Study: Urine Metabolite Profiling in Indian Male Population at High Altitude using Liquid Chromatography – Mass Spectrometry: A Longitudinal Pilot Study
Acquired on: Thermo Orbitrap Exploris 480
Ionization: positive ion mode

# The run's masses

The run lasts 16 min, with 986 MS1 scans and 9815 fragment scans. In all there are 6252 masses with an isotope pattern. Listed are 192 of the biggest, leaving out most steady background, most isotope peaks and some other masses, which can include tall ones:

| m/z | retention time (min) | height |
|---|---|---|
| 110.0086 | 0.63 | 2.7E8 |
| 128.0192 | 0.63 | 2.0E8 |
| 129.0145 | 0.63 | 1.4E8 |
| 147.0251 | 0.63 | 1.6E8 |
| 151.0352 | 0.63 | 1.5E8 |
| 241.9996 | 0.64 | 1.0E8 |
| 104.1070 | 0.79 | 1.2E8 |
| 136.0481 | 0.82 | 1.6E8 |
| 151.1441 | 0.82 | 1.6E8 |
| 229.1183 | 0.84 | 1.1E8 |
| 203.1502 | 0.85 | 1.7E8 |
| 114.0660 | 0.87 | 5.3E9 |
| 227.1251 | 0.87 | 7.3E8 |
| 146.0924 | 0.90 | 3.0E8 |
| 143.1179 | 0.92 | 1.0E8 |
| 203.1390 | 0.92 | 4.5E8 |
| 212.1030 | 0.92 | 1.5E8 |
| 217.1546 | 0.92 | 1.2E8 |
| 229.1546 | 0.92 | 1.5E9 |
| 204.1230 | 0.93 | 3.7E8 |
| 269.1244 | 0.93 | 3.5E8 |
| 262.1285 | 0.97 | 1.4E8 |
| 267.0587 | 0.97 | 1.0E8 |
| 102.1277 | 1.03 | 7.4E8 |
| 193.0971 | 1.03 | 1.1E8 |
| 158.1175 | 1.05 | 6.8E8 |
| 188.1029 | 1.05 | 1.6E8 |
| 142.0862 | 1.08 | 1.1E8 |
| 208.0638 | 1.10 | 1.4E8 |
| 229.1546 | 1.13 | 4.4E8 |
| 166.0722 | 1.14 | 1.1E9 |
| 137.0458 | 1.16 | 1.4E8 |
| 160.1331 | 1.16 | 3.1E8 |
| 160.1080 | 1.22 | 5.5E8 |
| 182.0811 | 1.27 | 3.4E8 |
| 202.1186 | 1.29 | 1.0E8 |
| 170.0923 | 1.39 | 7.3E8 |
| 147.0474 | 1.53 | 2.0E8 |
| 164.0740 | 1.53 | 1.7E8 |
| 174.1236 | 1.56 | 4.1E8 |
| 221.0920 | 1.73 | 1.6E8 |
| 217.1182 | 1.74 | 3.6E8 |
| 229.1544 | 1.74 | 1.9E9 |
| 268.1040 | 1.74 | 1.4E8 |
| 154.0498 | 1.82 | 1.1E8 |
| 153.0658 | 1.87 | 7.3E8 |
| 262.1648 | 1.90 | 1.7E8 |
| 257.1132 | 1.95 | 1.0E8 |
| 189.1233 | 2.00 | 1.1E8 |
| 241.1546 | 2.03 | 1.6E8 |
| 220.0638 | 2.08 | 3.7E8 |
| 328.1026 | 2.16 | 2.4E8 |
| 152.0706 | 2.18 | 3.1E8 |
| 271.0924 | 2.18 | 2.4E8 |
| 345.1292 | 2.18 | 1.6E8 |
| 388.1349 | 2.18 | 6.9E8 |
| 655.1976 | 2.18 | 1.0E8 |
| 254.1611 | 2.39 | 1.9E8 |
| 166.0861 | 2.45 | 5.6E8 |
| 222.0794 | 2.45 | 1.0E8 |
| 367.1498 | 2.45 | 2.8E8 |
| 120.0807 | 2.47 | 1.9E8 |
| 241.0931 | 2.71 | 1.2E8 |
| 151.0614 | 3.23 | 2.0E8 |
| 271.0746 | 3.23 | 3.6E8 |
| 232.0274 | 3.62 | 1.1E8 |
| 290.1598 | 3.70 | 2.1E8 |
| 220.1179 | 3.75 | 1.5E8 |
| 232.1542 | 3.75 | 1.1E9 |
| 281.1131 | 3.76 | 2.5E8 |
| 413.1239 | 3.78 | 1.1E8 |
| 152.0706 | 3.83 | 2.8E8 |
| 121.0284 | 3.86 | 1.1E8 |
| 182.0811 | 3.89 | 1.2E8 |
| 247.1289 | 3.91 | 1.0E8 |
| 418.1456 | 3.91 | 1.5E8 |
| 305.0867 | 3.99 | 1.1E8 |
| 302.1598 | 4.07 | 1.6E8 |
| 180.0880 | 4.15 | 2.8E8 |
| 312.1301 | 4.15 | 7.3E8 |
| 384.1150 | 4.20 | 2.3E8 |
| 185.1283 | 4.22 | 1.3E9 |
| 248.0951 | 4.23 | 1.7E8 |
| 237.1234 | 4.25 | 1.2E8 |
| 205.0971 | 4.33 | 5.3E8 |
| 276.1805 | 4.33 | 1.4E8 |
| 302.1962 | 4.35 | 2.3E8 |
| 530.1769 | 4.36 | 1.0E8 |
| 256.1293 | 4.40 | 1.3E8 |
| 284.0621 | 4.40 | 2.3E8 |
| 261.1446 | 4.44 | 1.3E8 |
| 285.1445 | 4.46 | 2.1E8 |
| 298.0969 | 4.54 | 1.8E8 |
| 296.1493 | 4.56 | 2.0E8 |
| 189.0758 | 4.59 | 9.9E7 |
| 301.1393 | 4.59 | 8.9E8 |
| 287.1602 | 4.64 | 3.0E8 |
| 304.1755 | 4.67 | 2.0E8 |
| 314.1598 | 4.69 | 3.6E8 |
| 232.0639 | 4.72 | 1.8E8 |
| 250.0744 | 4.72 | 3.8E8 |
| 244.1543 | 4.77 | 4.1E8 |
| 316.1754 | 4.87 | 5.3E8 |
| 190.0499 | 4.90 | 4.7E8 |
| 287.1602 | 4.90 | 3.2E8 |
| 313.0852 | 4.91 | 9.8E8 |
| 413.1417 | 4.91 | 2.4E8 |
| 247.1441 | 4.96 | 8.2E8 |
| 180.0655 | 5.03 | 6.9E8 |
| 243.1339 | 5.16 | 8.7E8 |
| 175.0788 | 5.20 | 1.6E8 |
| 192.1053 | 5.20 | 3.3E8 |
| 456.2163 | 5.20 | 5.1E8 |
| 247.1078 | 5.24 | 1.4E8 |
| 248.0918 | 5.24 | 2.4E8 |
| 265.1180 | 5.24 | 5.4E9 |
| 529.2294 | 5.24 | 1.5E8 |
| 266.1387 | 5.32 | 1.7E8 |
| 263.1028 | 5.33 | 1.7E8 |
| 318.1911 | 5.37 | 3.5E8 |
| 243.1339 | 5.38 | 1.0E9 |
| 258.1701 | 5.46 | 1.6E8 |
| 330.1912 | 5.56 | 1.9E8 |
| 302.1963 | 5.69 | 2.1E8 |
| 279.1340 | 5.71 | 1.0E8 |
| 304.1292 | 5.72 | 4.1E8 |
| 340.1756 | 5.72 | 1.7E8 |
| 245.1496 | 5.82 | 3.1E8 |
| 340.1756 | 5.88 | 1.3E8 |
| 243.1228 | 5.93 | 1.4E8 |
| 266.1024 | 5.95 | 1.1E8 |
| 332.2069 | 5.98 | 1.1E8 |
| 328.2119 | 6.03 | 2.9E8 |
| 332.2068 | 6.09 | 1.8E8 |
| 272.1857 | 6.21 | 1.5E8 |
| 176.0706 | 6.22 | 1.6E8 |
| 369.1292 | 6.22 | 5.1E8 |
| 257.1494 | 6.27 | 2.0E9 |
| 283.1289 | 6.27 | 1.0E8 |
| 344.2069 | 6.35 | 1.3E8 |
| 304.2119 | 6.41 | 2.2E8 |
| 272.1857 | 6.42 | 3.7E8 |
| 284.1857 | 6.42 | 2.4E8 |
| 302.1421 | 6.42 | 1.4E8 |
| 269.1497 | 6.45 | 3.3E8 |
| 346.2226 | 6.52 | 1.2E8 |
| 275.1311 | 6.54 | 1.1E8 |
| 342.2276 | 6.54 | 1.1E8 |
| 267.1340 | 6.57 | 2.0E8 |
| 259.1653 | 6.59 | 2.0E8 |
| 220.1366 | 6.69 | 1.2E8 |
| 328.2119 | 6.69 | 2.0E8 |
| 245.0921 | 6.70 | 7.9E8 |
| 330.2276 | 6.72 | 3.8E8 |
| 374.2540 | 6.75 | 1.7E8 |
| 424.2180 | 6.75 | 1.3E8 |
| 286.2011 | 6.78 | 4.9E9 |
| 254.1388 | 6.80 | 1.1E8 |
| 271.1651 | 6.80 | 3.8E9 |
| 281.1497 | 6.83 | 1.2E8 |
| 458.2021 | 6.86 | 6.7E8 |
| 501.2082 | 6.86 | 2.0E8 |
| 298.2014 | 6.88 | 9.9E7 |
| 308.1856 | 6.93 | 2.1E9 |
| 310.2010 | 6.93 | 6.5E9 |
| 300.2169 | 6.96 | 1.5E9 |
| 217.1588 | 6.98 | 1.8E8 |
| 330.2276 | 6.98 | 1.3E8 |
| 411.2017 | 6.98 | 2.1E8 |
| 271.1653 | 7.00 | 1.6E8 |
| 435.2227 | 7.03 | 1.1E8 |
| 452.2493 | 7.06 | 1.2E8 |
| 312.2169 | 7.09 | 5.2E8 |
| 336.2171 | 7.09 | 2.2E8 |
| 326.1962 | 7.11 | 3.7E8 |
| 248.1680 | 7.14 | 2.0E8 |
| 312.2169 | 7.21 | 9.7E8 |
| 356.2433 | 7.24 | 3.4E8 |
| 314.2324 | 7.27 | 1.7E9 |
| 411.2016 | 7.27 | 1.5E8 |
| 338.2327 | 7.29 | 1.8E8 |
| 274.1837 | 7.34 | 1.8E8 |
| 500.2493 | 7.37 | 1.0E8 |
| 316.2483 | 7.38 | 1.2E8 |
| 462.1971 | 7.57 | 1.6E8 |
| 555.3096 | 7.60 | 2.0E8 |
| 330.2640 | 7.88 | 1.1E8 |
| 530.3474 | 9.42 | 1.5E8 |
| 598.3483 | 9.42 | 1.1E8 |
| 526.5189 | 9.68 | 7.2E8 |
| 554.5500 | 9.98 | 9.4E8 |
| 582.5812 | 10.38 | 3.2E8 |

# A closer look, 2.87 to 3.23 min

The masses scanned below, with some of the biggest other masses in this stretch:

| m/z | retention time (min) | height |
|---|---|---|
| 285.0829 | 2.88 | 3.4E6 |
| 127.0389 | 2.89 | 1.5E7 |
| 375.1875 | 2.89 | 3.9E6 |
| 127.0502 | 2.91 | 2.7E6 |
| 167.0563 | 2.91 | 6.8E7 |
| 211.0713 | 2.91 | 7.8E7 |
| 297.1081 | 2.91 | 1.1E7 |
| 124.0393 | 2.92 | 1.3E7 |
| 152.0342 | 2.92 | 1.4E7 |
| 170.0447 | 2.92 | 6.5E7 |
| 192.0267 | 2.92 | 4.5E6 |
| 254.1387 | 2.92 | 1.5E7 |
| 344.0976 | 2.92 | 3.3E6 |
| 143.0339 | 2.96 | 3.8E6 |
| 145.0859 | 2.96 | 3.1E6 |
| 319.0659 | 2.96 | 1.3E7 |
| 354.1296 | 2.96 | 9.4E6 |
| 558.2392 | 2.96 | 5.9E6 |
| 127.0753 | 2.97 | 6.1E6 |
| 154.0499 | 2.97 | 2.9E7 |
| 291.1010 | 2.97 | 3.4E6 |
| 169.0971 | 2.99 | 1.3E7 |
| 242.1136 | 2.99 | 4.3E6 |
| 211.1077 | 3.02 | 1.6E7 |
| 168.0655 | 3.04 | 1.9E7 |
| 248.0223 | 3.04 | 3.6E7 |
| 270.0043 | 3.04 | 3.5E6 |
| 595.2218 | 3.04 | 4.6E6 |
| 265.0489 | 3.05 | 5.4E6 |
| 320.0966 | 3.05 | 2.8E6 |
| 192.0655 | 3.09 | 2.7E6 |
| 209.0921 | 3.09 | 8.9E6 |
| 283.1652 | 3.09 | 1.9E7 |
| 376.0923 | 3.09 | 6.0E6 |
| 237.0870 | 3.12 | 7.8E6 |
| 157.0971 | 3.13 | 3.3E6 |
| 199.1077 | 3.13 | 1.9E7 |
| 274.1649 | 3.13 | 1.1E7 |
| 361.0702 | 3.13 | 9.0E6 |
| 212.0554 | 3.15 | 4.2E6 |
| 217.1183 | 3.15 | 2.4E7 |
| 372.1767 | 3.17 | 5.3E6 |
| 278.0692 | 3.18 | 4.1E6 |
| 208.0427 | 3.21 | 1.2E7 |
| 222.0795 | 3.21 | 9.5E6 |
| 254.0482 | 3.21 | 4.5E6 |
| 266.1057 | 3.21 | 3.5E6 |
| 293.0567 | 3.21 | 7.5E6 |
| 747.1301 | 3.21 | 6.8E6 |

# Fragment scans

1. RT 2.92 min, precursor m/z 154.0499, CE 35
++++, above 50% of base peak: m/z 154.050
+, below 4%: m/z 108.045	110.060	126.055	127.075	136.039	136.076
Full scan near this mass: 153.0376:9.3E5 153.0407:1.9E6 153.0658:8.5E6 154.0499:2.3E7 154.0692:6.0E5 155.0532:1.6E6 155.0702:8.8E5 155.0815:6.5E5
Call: Composition C7H8NO3+; not identified further. Possibly formed in the source. Estimated probability 1.00.

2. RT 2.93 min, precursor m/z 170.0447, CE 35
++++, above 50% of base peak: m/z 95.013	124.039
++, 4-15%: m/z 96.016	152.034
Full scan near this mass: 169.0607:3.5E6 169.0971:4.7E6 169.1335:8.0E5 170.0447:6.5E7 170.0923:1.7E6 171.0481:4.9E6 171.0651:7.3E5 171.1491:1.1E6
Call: N-(2-furoyl)glycine, O=C(O)CNC(=O)c1ccco1; C7H7NO4, [M+H]+. No standard was run. Estimated probability 0.96. Class: Carboxylic acids and derivatives.
Candidates for C7H7NO4 [M+H]+, with the chance of each: N-(2-furoyl)glycine, O=C(O)CNC(=O)c1ccco1 96%; not listed 4%

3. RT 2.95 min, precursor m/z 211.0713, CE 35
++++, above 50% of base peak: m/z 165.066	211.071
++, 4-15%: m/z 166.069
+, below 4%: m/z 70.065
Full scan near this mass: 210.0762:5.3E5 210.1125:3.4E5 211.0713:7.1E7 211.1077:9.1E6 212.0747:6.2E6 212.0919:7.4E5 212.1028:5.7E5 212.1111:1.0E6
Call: C9H11N2O4+; most likely C9H10N2O4 as [M+H]+. No structure assigned. Estimated probability 0.98.

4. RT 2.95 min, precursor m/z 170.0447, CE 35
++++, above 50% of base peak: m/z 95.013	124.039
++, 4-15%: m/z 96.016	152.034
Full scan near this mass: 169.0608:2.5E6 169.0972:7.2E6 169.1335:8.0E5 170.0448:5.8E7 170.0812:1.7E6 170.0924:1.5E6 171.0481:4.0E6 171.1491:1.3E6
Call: N-(2-furoyl)glycine, O=C(O)CNC(=O)c1ccco1; C7H7NO4, [M+H]+. No standard was run. Estimated probability 0.96.
Candidates for C7H7NO4 [M+H]+, with the chance of each: N-(2-furoyl)glycine, O=C(O)CNC(=O)c1ccco1 96%; not listed 4%

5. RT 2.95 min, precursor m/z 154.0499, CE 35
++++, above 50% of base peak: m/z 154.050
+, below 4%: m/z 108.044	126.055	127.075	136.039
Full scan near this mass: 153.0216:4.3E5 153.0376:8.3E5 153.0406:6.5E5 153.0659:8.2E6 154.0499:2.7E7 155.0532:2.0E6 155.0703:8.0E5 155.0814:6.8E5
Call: Composition C7H8NO3+; not identified further. Possibly formed in the source. Estimated probability 1.00.

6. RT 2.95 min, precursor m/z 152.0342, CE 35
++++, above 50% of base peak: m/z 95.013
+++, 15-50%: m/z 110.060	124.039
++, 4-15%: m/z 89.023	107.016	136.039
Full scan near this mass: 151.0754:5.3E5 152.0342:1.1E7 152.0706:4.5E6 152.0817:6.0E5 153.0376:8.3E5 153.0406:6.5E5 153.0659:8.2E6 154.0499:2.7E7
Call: Elutes with scan 2, and the two masses fit one molecule, C7H7NO4, as [M+H]+ there and [M+H-H2O]+ here. Mass differences fit CO to 124.039. Tentatively N-(2-furoyl)glycine, O=C(O)CNC(=O)c1ccco1 (C7H7NO4, [M+H-H2O]+). Estimated probability 0.53.
Candidates for C7H7NO4 [M+H-H2O]+, with the chance of each: N-(2-furoyl)glycine, O=C(O)CNC(=O)c1ccco1 53%; not listed 47%

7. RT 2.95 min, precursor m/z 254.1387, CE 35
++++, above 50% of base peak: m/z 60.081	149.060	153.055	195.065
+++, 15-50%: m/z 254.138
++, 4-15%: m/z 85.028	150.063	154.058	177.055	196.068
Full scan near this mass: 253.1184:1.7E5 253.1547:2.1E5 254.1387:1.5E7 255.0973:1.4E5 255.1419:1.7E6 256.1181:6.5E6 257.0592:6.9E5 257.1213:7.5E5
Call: Composition C13H20NO4+; not identified further. Estimated probability 0.99. Class: Carboxylic acids and derivatives.

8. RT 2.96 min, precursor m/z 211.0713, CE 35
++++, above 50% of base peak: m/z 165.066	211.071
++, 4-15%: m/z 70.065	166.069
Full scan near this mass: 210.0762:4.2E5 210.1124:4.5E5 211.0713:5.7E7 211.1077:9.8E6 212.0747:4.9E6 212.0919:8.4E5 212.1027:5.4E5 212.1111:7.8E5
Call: C9H11N2O4+; most likely C9H10N2O4 as [M+H]+. No structure assigned. Estimated probability 0.98. Class: Carboxylic acids and derivatives.

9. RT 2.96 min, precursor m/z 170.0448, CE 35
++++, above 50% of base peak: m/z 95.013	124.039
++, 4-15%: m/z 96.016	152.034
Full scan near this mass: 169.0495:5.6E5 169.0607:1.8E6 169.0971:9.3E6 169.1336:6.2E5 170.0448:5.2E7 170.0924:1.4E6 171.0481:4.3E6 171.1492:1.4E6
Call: N-(2-furoyl)glycine, O=C(O)CNC(=O)c1ccco1; C7H7NO4, [M+H]+. No standard was run. Estimated probability 0.96. Class: Carboxylic acids and derivatives.
Candidates for C7H7NO4 [M+H]+, with the chance of each: N-(2-furoyl)glycine, O=C(O)CNC(=O)c1ccco1 96%; not listed 4%

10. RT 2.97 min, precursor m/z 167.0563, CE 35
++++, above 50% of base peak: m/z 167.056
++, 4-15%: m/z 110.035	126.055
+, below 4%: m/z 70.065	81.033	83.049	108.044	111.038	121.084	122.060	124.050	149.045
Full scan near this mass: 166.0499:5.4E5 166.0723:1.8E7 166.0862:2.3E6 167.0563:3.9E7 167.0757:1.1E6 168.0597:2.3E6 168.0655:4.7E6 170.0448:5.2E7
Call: C6H7N4O2+; most likely C6H6N4O2 as [M+H]+. No structure assigned. Estimated probability 0.98.
Candidates for C6H6N4O2 [M+H]+, with the chance of each: 1-Methylxanthine, Cn1c(=O)[nH]c2nc[nH]c2c1=O 48%; 3-methyl-4H-purine-2,6-dione, CN1C(=O)NC(=O)C2=NC=NC21 9%; 3-imino-5-methylpyrrolo[3,4-c]pyrazole-4,6-diol, Cn1c(O)c2c(c1O)C(=N)N=N2 4%; not listed 39%

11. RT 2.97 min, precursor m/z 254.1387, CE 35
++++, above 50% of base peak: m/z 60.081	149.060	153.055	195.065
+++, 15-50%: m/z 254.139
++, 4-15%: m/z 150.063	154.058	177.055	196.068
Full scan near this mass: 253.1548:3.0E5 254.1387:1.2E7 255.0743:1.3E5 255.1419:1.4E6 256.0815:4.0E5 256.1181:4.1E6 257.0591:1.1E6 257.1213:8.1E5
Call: Composition C13H20NO4+; not identified further. Estimated probability 0.99. Class: Carboxylic acids and derivatives.

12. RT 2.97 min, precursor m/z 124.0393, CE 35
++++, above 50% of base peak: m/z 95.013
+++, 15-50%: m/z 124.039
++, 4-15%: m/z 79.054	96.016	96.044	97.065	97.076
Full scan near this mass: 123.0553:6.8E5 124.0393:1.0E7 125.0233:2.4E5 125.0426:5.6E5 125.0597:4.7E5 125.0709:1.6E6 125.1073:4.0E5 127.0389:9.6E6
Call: Comes out with scan 2, whose fragments include this mass, so it may be a piece formed before the scan. From this scan alone: Composition C6H6NO2+; not identified further. Possibly formed in the source. Estimated probability 0.99.

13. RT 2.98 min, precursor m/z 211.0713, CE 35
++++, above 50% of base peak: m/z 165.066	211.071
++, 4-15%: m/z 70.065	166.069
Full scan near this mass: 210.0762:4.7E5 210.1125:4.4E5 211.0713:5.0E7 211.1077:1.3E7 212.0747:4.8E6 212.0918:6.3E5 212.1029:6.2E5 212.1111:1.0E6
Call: C9H11N2O4+; most likely C9H10N2O4 as [M+H]+. No structure assigned. Estimated probability 0.98. Class: Carboxylic acids and derivatives.

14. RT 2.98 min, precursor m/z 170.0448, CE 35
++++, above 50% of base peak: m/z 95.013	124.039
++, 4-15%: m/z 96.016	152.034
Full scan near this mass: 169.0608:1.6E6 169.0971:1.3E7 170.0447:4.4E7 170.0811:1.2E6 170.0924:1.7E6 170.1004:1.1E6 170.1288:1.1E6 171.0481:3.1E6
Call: N-(2-furoyl)glycine, O=C(O)CNC(=O)c1ccco1; C7H7NO4, [M+H]+. No standard was run. Estimated probability 0.96. Class: Carboxylic acids and derivatives.
Candidates for C7H7NO4 [M+H]+, with the chance of each: N-(2-furoyl)glycine, O=C(O)CNC(=O)c1ccco1 96%; not listed 4%

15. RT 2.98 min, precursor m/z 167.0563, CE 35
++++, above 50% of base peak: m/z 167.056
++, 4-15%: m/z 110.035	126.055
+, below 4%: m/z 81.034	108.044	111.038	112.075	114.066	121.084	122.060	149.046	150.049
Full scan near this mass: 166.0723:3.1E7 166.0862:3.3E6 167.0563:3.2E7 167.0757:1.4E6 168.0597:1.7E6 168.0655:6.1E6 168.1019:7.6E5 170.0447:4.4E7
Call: C6H7N4O2+; most likely C6H6N4O2 as [M+H]+. No structure assigned. Estimated probability 0.98.
Candidates for C6H6N4O2 [M+H]+, with the chance of each: 1-Methylxanthine, Cn1c(=O)[nH]c2nc[nH]c2c1=O 48%; 3-methyl-4H-purine-2,6-dione, CN1C(=O)NC(=O)C2=NC=NC21 9%; 3-imino-5-methylpyrrolo[3,4-c]pyrazole-4,6-diol, Cn1c(O)c2c(c1O)C(=N)N=N2 4%; not listed 39%

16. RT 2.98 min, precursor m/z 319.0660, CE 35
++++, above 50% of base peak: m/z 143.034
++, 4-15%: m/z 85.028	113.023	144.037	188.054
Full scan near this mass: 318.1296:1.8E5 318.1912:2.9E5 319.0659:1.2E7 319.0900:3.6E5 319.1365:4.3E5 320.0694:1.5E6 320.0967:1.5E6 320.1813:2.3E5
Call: C12H15O10+; most likely C12H14O10 as [M+H]+. No structure assigned. Estimated probability 0.96.

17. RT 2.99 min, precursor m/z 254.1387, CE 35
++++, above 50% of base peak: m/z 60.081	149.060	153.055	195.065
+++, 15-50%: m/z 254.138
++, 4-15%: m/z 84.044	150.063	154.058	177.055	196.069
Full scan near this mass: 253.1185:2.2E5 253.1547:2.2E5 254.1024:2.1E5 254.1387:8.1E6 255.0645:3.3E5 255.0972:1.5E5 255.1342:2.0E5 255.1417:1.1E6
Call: Composition C13H20NO4+; not identified further. Estimated probability 0.99. Class: Carboxylic acids and derivatives.

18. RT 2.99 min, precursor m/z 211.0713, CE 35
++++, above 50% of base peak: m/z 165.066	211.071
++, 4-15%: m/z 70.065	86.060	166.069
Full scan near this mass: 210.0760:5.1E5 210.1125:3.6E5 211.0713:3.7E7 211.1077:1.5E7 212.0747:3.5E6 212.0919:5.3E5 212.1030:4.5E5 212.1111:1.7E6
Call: C9H11N2O4+; most likely C9H10N2O4 as [M+H]+. No structure assigned. Estimated probability 0.98.

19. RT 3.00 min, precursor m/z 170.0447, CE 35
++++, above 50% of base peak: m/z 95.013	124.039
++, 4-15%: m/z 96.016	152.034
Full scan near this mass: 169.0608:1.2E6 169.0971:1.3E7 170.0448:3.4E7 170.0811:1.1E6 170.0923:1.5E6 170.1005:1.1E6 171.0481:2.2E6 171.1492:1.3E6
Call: N-(2-furoyl)glycine, O=C(O)CNC(=O)c1ccco1; C7H7NO4, [M+H]+. No standard was run. Estimated probability 0.96. Class: Carboxylic acids and derivatives.
Candidates for C7H7NO4 [M+H]+, with the chance of each: N-(2-furoyl)glycine, O=C(O)CNC(=O)c1ccco1 96%; not listed 4%

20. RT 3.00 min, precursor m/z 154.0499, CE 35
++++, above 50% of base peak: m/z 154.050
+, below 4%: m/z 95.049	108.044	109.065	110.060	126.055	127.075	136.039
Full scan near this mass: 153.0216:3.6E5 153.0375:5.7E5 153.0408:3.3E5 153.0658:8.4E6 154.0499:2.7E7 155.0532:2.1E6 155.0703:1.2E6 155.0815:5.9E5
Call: Mass differences fit H2O to 136.039, CO to 126.055, CO2 to 110.060, CH2O2 to 108.044. C7H8NO3+; most likely C7H7NO3 as [M+H]+. No structure assigned. Estimated probability 0.94.
Candidates for C7H7NO3 [M+H]+, with the chance of each: 5-Aminosalicylic acid, Nc1ccc(O)c(C(=O)O)c1 37%; Iso-maleimycin, O=C1NC(=O)C2=C1CC(O)C2 7%; 3-amino-4-hydroxybenzoic acid, Nc1cc(C(=O)O)ccc1O 3%; not listed 53%

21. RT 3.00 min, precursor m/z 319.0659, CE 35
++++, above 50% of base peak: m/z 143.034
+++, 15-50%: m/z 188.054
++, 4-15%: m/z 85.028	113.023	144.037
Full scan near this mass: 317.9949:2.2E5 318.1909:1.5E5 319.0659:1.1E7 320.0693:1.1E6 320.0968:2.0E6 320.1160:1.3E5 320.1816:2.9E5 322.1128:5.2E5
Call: C12H15O10+; most likely C12H14O10 as [M+H]+. No structure assigned. Estimated probability 0.96.

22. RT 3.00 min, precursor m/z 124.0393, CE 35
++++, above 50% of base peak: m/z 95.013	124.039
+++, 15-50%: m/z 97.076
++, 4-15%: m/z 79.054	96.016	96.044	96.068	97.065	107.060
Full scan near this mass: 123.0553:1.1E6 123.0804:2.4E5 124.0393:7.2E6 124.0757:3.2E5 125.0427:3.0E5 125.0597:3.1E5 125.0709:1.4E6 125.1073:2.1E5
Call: Appears at about the same time as scan 2, which has this ion among its fragments, so it may be a piece formed before the scan. From this scan alone: Composition C6H6NO2+; not identified further. Possibly formed in the source. Estimated probability 0.99.

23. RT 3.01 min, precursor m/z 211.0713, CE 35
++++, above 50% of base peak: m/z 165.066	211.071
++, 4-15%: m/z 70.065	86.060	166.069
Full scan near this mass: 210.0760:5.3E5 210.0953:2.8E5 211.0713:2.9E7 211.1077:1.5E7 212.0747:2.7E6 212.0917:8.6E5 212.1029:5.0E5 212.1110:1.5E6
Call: C9H11N2O4+; most likely C9H10N2O4 as [M+H]+. No structure assigned. Estimated probability 0.98.

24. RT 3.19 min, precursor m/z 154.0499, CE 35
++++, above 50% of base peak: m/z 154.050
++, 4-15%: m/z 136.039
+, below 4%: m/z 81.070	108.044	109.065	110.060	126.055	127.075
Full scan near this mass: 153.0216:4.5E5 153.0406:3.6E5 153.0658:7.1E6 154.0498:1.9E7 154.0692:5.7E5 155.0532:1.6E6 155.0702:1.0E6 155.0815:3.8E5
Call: C7H8NO3+; most likely C7H7NO3 as [M+H]+. No structure assigned. Estimated probability 0.99.
Candidates for C7H7NO3 [M+H]+, with the chance of each: 5-Aminosalicylic acid, Nc1ccc(O)c(C(=O)O)c1 22%; 3-amino-4-hydroxybenzoic acid, Nc1cc(C(=O)O)ccc1O 8%; not listed 70%

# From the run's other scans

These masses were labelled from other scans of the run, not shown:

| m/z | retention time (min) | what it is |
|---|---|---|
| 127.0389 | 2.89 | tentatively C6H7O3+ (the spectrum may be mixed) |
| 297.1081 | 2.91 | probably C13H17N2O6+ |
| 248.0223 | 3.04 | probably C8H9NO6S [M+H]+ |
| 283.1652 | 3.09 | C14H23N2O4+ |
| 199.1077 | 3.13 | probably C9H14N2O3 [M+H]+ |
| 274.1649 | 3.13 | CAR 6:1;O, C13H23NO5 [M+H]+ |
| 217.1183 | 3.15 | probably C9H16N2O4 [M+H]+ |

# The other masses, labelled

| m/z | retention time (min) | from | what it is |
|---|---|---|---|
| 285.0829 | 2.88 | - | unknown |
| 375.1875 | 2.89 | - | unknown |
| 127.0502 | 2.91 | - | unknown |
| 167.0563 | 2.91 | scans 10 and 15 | probably C6H6N4O2 [M+H]+ |
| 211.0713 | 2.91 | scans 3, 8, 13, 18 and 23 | probably C9H10N2O4 [M+H]+ |
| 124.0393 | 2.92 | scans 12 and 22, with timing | C6H6NO2+, probably an in-source fragment of the molecule that gives 170.0447 (N-(2-furoyl)glycine) |
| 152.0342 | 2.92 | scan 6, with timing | probably [M+H-H2O]+ of the molecule that gives 170.0447 (N-(2-furoyl)glycine) |
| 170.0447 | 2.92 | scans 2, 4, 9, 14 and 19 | N-(2-furoyl)glycine, C7H7NO4 [M+H]+ |
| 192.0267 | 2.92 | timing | probably [M+Na]+ of the molecule that gives 170.0447 (N-(2-furoyl)glycine) |
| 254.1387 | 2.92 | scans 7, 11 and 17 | C13H20NO4+ |
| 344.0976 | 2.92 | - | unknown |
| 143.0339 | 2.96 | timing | probably an in-source fragment of the molecule that gives 319.0659 (C12H14O10) |
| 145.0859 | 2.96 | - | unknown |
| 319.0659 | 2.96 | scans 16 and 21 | probably C12H14O10 [M+H]+ |
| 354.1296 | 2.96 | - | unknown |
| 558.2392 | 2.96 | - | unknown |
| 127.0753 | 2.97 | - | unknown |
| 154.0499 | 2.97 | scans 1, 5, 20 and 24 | probably C7H7NO3 [M+H]+ |
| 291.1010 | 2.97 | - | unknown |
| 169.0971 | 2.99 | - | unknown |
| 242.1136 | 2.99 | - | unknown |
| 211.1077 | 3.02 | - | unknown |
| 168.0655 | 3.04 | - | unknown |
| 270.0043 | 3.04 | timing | probably [M+Na]+ of the molecule that gives 248.0223 (C8H9NO6S) |
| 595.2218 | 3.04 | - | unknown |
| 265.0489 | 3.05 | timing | probably [M+NH4]+ of the molecule that gives 248.0223 (C8H9NO6S) |
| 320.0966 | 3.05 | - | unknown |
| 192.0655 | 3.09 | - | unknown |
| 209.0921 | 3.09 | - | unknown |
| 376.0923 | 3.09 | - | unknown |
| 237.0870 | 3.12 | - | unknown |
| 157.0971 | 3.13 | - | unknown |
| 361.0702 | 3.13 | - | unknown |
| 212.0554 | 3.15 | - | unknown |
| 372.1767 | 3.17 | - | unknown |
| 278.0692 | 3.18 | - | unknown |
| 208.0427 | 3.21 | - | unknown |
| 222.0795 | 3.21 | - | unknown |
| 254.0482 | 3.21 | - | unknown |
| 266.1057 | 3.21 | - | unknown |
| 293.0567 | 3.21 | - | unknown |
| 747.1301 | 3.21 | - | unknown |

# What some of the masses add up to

- At 2.92 min, 4 masses probably come from one molecule, N-(2-furoyl)glycine (C7H7NO4): 170.0447 [M+H]+, 192.0267 [M+Na]+, 152.0342 [M+H-H2O]+ and 124.0393 fragment.
- At 2.96 min, 2 masses probably come from one molecule, C12H14O10: 319.0659 [M+H]+ and 143.0339 fragment.
- At 3.04 min, 3 masses probably come from one molecule, C8H9NO6S: 248.0223 [M+H]+, 270.0043 [M+Na]+ and 265.0489 [M+NH4]+.